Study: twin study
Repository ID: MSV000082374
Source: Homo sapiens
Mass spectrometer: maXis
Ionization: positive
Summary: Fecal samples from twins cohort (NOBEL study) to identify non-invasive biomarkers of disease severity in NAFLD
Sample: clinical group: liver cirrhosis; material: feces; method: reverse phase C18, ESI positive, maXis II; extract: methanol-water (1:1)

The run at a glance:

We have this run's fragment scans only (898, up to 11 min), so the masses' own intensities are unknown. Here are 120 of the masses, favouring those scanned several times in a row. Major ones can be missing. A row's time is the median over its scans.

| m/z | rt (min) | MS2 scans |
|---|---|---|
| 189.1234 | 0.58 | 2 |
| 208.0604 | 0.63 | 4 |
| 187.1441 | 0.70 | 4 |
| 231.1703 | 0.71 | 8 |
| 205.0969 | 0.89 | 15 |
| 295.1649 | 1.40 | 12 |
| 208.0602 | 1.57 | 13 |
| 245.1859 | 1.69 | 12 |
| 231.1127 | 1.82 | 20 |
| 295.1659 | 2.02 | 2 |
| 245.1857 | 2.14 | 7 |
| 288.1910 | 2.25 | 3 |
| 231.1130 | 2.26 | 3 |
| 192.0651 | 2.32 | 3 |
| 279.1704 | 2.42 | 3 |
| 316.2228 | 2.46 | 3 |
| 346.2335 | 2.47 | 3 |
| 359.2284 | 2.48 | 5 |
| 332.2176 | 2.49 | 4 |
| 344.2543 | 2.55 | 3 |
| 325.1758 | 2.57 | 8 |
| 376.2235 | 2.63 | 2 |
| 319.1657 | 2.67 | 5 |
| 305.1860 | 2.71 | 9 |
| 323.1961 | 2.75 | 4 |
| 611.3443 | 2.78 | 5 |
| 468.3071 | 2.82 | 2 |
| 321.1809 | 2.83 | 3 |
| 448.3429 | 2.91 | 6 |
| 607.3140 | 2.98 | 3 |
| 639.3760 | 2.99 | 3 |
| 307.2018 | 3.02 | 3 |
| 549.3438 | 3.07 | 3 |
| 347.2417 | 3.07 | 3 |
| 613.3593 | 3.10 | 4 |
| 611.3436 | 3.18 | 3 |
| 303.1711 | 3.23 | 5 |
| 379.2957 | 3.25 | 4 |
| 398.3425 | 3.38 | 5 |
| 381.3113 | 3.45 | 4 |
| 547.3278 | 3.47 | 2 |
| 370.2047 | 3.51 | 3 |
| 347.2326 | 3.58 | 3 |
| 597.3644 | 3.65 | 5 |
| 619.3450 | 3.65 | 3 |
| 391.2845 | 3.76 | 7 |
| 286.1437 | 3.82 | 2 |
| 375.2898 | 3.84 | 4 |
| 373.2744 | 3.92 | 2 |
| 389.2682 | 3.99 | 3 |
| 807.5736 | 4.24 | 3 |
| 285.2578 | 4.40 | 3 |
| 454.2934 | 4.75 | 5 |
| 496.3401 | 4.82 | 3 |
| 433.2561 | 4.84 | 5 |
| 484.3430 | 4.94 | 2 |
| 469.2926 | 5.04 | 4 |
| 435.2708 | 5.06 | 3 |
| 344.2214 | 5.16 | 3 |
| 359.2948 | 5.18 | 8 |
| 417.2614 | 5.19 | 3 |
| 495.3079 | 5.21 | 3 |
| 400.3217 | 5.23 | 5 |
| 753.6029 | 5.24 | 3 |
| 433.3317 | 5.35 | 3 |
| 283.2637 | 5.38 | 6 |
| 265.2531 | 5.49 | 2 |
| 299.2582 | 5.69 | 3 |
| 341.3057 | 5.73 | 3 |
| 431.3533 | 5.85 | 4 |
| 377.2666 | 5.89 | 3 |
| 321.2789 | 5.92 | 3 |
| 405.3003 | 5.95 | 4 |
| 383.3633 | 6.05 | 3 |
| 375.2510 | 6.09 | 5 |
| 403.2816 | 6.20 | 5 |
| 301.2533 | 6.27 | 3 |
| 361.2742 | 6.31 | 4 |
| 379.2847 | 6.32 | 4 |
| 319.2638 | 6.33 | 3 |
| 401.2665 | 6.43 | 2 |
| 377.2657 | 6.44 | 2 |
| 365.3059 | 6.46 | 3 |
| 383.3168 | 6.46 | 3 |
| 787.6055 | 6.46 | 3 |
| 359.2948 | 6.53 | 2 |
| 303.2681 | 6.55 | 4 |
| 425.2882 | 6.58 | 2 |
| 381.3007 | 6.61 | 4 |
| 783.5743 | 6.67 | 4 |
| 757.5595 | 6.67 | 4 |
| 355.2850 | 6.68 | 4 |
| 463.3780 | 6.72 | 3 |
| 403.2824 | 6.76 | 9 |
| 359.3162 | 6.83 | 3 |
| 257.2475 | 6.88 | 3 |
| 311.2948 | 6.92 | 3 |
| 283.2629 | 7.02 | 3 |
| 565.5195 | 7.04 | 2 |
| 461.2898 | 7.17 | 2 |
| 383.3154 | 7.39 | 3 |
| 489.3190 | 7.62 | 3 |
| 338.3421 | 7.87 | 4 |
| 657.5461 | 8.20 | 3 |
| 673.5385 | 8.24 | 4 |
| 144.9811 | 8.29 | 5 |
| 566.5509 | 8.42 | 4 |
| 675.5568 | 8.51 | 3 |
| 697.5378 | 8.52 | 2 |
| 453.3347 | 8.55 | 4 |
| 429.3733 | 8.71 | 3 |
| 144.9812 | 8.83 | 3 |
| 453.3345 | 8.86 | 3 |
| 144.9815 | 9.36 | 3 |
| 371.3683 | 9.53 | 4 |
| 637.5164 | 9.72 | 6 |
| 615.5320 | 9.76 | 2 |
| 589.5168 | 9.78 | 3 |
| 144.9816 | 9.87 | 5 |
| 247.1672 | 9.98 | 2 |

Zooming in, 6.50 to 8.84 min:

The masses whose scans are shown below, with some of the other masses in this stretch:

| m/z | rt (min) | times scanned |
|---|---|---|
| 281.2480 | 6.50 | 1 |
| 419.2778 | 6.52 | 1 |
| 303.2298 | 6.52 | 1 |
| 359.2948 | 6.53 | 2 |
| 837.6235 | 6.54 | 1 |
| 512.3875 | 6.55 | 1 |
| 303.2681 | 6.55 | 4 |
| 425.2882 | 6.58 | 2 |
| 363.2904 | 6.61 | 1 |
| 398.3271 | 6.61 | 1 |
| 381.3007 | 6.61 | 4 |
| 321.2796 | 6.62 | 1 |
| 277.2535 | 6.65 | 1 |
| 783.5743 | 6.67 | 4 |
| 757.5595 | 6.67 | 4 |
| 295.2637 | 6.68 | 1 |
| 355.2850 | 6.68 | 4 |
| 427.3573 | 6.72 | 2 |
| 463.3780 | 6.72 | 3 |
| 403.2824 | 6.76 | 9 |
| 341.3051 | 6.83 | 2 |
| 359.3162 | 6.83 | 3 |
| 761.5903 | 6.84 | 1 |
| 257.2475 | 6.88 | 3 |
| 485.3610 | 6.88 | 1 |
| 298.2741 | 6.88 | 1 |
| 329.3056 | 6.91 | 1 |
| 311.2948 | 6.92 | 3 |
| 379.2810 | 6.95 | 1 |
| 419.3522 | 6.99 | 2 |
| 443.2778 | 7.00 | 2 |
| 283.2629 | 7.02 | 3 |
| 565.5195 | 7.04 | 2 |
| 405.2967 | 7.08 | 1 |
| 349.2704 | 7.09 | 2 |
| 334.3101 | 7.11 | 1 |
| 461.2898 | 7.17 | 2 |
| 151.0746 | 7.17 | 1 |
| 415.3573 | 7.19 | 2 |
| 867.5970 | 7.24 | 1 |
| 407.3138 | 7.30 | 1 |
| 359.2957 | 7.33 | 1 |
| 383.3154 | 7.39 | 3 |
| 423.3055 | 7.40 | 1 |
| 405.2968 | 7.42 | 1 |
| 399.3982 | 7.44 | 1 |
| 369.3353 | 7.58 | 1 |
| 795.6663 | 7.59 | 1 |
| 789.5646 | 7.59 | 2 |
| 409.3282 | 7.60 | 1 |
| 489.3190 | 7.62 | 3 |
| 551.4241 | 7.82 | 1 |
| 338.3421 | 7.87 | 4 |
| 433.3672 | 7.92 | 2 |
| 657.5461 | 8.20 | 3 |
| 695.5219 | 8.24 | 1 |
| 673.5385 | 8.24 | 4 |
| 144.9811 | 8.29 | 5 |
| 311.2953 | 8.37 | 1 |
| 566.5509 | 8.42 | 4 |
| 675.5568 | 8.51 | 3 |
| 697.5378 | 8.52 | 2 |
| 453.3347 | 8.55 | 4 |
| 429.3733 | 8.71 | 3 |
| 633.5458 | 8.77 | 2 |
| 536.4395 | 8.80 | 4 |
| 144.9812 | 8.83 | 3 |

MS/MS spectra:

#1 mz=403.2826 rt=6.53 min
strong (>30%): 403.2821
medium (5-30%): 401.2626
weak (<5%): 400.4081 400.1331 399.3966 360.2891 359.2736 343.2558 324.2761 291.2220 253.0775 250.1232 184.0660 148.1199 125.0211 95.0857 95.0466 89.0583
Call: Tentative composition C23H40NaO4+. A better scan would help confirm this.

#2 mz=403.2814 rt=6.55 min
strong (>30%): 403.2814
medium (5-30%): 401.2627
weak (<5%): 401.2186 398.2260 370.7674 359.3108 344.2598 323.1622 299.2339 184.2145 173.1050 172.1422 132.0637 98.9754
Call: Tentative composition C23H40NaO4+. A better scan would help confirm this.

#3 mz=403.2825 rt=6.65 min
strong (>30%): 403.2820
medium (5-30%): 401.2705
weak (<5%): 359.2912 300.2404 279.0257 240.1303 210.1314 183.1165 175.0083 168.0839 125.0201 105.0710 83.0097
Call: Tentative composition C23H40NaO4+. A better scan would help confirm this.

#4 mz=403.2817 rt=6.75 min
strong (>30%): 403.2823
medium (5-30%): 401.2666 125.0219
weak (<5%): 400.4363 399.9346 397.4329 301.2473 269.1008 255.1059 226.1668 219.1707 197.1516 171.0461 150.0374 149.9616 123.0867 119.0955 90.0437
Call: Tentative composition C23H40NaO4+. A better scan would help confirm this.

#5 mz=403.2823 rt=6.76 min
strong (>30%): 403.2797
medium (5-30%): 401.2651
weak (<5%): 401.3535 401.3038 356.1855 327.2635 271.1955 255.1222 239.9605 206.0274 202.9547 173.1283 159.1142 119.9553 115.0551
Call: Tentative composition C23H40NaO4+. A better scan would help confirm this.

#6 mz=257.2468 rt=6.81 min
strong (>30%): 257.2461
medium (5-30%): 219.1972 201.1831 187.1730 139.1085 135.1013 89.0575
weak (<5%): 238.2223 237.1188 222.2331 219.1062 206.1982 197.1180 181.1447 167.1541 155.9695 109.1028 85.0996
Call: Tentative composition C16H33O2+.

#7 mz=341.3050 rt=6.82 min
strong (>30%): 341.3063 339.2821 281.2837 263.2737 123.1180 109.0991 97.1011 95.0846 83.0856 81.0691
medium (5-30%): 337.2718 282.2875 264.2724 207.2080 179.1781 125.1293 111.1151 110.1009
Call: Ion formula C21H41O3+; adduct and structure open.
Peak formulas, by exact mass: 81.0691 = C6H9+ | 83.0856 = C6H11+ | 95.0846 = C7H11+ | 97.1011 = C7H13+ | 179.1781 = C13H23+ | 263.2737 = C19H35+ (C2H6O3 lost) | 281.2837 = C19H37O+ (C2H4O2 lost) | 341.3063 = C21H41O3+ (precursor)

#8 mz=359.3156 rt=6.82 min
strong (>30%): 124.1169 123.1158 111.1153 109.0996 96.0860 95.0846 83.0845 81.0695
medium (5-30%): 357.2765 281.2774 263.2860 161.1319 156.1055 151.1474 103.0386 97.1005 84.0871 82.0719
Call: Ion formula C21H43O4+; adduct and structure open.

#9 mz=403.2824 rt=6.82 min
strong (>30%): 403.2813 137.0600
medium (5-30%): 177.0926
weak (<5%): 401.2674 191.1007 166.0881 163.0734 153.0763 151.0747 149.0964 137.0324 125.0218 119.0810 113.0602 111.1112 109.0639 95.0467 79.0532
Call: Tentative composition C23H40NaO4+. A better scan would help confirm this.
Peak formulas, by exact mass: 79.0532 = C6H7+ | 109.0639 = C7H9O+ | 113.0602 = C6H9O2+ | 137.0600 = C8H9O2+ | 151.0747 = C9H11O2+ | 163.0734 = C8H12NaO2+ | 403.2813 = C23H40NaO4+ (precursor)
Ranked candidates for C23H40O4 [M+Na]+: [(5E,12Z)-2-hydroxy-4-oxohenicosa-5,12-dienyl] acetate, CCCCCCCCC=CCCCCCC=CC(=O)CC(O)COC(C)=O, p=14% | not listed, p=86%

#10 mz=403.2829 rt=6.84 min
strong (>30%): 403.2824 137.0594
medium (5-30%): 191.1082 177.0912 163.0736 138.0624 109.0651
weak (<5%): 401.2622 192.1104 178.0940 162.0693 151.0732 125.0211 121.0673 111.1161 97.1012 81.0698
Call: C23H40NaO4+; most likely C23H40O4 as [M+Na]+. No structure assigned. A better scan would help confirm this.
Peak formulas, by exact mass: 81.0698 = C6H9+ | 109.0651 = C7H9O+ | 125.0211 = C4H6NaO3+ | 137.0594 = C8H9O2+ | 163.0736 = C8H12NaO2+ | 177.0912 = C11H13O2+ | 403.2824 = C23H40NaO4+ (precursor)
Ranked candidates for C23H40O4 [M+Na]+: [(5E,12Z)-2-hydroxy-4-oxohenicosa-5,12-dienyl] acetate, CCCCCCCCC=CCCCCCC=CC(=O)CC(O)COC(C)=O, p=16% | not listed, p=84%

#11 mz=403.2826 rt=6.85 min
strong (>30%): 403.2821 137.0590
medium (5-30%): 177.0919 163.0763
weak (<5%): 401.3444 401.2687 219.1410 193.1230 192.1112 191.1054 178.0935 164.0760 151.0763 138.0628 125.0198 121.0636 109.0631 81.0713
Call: C23H40NaO4+; most likely C23H40O4 as [M+Na]+. No structure assigned. A better scan would help confirm this.
Peak formulas, by exact mass: 125.0198 = C4H6NaO3+ | 137.0590 = C8H9O2+ | 191.1054 = C12H15O2+ | 403.2821 = C23H40NaO4+ (precursor)
Ranked candidates for C23H40O4 [M+Na]+: [(5E,12Z)-2-hydroxy-4-oxohenicosa-5,12-dienyl] acetate, CCCCCCCCC=CCCCCCC=CC(=O)CC(O)COC(C)=O, p=16% | not listed, p=84%

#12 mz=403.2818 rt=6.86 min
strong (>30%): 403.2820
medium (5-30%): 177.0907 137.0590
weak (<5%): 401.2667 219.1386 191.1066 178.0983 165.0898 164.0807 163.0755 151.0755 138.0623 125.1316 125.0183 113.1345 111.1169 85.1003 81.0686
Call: C23H40NaO4+; most likely C23H40O4 as [M+Na]+. No structure assigned. A better scan would help confirm this.
Peak formulas, by exact mass: 111.1169 = C8H15+ | 125.1316 = C9H17+ | 137.0590 = C8H9O2+ | 151.0755 = C9H11O2+ | 163.0755 = C10H11O2+ | 177.0907 = C11H13O2+ | 191.1066 = C12H15O2+ | 403.2820 = C23H40NaO4+ (precursor)
Ranked candidates for C23H40O4 [M+Na]+: [(5E,12Z)-2-hydroxy-4-oxohenicosa-5,12-dienyl] acetate, CCCCCCCCC=CCCCCCC=CC(=O)CC(O)COC(C)=O, p=16% | not listed, p=84%

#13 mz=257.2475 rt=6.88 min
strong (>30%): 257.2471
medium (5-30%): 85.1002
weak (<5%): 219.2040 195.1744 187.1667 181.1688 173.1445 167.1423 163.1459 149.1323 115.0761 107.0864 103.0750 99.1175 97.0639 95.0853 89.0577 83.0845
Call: Ion formula C16H33O2+; adduct and structure open.

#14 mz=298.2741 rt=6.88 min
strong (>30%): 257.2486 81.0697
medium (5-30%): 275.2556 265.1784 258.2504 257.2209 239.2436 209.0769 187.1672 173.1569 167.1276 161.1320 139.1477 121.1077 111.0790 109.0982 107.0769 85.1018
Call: Ion formula C18H36NO2+; adduct and structure open.

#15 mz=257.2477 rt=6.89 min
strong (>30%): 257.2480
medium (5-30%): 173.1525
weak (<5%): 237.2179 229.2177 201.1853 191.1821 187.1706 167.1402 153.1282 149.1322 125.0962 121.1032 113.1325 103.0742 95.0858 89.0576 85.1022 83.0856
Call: Ion formula C16H33O2+; adduct and structure open.

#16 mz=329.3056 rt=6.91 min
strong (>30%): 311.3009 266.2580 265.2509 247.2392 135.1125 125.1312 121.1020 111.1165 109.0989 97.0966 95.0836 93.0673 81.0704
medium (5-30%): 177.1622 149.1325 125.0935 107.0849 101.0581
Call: Ion formula C20H41O3+; adduct and structure open. Another ion of the same compound would help confirm this. Some main peaks are unassigned, so the spectrum may be mixed.

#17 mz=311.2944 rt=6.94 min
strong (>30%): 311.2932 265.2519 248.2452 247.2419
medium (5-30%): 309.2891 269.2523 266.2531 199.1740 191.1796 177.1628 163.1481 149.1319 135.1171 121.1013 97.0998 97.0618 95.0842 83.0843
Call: C20H39O2+; most likely C20H38O2 as [M+H]+. No structure assigned. A better scan would help confirm this.
Peak formulas, by exact mass: 83.0843 = C6H11+ | 121.1013 = C9H13+ | 135.1171 = C10H15+ | 149.1319 = C11H17+ | 163.1481 = C12H19+ | 247.2419 = C18H31+ | 265.2519 = C18H33O+ (C2H6O lost) | 311.2932 = C20H39O2+ (precursor)

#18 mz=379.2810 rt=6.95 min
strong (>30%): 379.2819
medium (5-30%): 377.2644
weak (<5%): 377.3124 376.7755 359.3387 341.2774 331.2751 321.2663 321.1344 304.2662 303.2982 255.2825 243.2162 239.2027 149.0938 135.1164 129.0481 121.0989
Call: Tentative composition C21H40NaO4+.

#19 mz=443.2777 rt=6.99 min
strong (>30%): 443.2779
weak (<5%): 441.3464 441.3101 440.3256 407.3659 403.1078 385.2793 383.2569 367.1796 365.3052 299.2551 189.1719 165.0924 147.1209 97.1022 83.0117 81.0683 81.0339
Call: Tentative composition C25H40NaO5+. A better scan would help confirm this.

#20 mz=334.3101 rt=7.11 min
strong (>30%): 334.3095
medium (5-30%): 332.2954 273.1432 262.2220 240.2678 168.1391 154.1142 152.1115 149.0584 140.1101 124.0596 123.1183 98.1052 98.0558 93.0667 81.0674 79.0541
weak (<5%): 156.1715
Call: Tentative composition C22H40NO+. A better scan would help confirm this.

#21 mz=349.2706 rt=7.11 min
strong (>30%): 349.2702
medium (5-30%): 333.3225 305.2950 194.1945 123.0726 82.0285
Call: Ion formula C20H38NaO3+; adduct and structure open. Another ion of the same compound would help confirm this.

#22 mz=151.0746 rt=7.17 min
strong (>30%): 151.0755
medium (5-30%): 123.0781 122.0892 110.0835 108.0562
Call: Ion formula C9H11O2+; adduct and structure open. A better scan would help confirm this.

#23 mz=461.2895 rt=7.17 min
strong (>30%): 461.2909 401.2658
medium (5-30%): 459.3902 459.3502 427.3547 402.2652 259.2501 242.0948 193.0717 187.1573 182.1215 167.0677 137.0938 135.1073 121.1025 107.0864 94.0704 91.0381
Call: Tentative composition C27H41O6+. A better scan would help confirm this.

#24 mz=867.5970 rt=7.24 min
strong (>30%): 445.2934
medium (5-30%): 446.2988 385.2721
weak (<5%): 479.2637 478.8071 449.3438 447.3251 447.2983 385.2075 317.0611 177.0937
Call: Ion formula C50H84NaO10+; adduct and structure open.

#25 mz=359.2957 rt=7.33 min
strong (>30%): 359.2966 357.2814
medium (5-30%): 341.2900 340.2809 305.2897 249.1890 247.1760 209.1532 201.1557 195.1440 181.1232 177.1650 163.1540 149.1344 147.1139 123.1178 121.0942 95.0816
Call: Fragments with one fitting formula: 163.1540 C6H19N4O+.

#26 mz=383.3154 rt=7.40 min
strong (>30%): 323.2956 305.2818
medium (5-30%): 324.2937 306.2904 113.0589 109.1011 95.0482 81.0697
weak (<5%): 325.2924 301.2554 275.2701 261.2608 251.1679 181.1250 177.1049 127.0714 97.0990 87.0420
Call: [M+H]+ of C23H42O4; a weak lead is [(E)-2-hydroxy-4-oxohenicos-5-enyl] acetate, CCCCCCCCCCCCCCCC=CC(=O)CC(O)COC(C)=O or something close to it.
Peak formulas, by exact mass: 81.0697 = C6H9+ | 95.0482 = C6H7O+ | 109.1011 = C8H13+ | 113.0589 = C6H9O2+ | 305.2818 = C21H37O+ (C2H6O3 lost) | 323.2956 = C21H39O2+ (C2H4O2 lost)

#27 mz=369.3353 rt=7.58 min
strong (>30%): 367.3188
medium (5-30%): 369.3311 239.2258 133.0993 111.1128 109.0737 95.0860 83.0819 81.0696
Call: Tentative composition C23H45O3+.

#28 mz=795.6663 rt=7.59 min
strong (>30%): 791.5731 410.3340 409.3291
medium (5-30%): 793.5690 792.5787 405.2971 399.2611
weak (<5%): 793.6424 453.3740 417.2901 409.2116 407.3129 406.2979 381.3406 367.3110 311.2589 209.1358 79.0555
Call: Tentative composition C46H92NaO8+. Another ion of the same compound would help confirm this.

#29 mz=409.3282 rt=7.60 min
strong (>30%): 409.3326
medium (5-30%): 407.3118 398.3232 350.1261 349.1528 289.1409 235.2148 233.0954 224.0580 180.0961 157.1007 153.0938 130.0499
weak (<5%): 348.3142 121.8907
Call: Fragments with one fitting formula: 157.1007 C12H13+, 130.0499 C5H8NO3+.

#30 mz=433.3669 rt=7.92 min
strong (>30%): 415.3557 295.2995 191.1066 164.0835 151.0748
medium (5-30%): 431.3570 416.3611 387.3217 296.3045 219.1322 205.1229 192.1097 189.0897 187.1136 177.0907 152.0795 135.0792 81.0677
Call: C28H49O3+; most likely C28H48O3 as [M+H]+. No structure assigned. Likely class: Prenol lipids.
Peak formulas, by exact mass: 135.0792 = C9H11O+ | 151.0748 = C9H11O2+ | 164.0835 = C10H12O2+• | 177.0907 = C11H13O2+ | 189.0897 = C12H13O2+ | 191.1066 = C12H15O2+ | 205.1229 = C13H17O2+ | 295.2995 = C20H39O+ | 415.3557 = C28H47O2+ (H2O lost)
Ranked candidates for C28H48O3 [M+H]+: 13'-Hydroxy-gamma-tocopherol, Cc1c(O)cc2c(c1C)OC(C)(CCCC(C)CCCC(C)CCCC(C)CO)CC2, p=18% | Cc1cc(O)c(C)c2c1OC(C)(CCCC(C)CCCC(C)CCCC(C)CO)CC2 (in silico), p=8% | CC1=C(C)C2(O)OC(C)(CCCC(C)CCCC(C)CCCC(C)C)CCC2=CC1=O, p=6% | gamma-tocopherylquinone, CC1=C(C)C(=O)C(CCC(C)(O)CCCC(C)CCCC(C)CCCC(C)C)=CC1=O, p=4% | not listed, p=64%

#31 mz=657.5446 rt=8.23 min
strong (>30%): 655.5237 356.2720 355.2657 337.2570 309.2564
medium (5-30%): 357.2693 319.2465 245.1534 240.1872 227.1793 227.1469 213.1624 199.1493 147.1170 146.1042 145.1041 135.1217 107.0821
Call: Tentative composition C42H73O5+.

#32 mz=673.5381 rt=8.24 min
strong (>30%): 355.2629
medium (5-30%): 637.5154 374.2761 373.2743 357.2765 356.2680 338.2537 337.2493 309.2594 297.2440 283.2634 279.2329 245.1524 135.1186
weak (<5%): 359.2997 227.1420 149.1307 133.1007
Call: Level 3: related to *OC1CCC2(C)C(C1)CC(O)C1C2CC(O)C2(C)C(C(C)CCC(=O)O)CCC12 with * = one 18:3 acyl chain, with +H4 (+4.0313 Da). 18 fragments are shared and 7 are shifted. So [M+H]+ of C42H72O6. The link is tentative.
Peak formulas, by exact mass: 227.1420 = C16H19O+ | 245.1524 = C16H21O2+ | 279.2329 = C18H31O2+ | 283.2634 = C18H35O2+ | 355.2629 = C24H35O2+ | 357.2765 = C24H37O2+ | 373.2743 = C24H37O3+ | 637.5154 = C42H69O4+ (2 H2O lost)

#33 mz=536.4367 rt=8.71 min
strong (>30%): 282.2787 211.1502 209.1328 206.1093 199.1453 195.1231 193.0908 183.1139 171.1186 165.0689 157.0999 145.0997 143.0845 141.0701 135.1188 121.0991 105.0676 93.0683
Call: Fragments with one fitting formula: 143.0845 C11H11+, 141.0701 C11H9+.

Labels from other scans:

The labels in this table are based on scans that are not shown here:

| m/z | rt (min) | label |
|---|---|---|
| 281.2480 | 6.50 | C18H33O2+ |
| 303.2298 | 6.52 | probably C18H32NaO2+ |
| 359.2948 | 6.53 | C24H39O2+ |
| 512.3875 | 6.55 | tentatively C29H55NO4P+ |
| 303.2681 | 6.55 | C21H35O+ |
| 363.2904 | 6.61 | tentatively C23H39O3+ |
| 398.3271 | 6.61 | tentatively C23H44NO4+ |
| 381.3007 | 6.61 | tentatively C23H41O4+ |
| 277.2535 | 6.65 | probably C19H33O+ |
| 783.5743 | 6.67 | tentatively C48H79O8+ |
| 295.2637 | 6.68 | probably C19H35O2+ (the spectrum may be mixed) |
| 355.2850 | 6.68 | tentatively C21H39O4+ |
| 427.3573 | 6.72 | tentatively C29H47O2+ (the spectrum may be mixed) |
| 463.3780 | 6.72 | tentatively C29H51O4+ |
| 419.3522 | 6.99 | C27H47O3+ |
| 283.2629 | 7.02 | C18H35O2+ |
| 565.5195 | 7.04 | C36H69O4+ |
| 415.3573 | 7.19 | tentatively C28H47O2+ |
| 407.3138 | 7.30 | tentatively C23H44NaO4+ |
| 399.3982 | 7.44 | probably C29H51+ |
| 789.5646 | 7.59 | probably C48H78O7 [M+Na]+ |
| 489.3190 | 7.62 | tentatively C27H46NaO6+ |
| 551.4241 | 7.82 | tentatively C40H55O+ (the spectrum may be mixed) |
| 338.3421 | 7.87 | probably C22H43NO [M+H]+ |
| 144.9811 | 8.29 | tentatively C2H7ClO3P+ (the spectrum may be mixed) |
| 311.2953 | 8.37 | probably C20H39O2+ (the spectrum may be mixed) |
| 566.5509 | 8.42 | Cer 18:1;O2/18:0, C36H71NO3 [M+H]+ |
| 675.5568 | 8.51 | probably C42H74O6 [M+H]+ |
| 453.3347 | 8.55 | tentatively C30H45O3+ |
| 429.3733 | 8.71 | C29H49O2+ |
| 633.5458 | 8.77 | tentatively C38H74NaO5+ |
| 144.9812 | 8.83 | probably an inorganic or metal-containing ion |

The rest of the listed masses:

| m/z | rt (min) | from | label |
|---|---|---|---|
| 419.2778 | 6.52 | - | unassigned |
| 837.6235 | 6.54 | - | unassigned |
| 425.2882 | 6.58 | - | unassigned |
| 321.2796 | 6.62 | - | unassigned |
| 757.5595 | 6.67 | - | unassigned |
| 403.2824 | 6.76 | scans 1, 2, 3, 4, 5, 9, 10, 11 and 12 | probably C23H40O4 [M+Na]+ |
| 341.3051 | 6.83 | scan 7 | C21H41O3+ |
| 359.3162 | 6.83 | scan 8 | probably C21H43O4+ |
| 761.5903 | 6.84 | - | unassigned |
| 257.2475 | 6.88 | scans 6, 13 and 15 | tentatively C16H33O2+ |
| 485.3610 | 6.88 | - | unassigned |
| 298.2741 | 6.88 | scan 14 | probably C18H36NO2+ |
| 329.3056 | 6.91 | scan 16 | probably C20H41O3+ (the spectrum may be mixed) |
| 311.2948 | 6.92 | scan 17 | probably C20H38O2 [M+H]+ |
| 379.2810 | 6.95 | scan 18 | tentatively C21H40NaO4+ |
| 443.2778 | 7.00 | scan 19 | tentatively C25H40NaO5+ |
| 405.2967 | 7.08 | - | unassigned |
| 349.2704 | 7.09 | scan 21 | probably C20H38NaO3+ |
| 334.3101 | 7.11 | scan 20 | tentatively C22H40NO+ |
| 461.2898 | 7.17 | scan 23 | tentatively C27H41O6+ |
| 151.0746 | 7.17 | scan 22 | probably C9H11O2+ |
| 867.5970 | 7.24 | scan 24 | C50H84NaO10+ |
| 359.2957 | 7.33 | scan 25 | unassigned |
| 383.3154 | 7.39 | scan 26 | tentatively [(E)-2-hydroxy-4-oxohenicos-5-enyl] acetate or an isomer, C23H42O4 [M+H]+ |
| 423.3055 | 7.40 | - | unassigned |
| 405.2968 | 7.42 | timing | probably [M+Na]+ of the molecule that gives 383.3154 (tentatively [(E)-2-hydroxy-4-oxohenicos-5-enyl] acetate or an isomer) |
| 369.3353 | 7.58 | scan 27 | tentatively C23H45O3+ |
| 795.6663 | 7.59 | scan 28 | tentatively C46H92NaO8+ |
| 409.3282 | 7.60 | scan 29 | unassigned |
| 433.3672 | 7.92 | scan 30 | probably C28H48O3 [M+H]+ |
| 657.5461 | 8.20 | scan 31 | tentatively C42H73O5+ |
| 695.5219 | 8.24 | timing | probably [M+Na]+ of the molecule that gives 673.5385 (C42H72O6) |
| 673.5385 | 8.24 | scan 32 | probably C42H72O6 [M+H]+ |
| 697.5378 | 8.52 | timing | probably [M+Na]+ of the molecule that gives 675.5568 (C42H74O6) |
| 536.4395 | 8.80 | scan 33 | unassigned |

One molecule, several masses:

- At 7.39 min, 2 masses probably come from one molecule, tentatively [(E)-2-hydroxy-4-oxohenicos-5-enyl] acetate or an isomer (C23H42O4): 383.3154 [M+H]+ and 405.2968 [M+Na]+.
- At 8.24 min, 2 masses probably come from one molecule, C42H72O6: 673.5385 [M+H]+ and 695.5219 [M+Na]+.
- At 8.51 min, 2 masses probably come from one molecule, C42H74O6: 675.5568 [M+H]+ and 697.5378 [M+Na]+.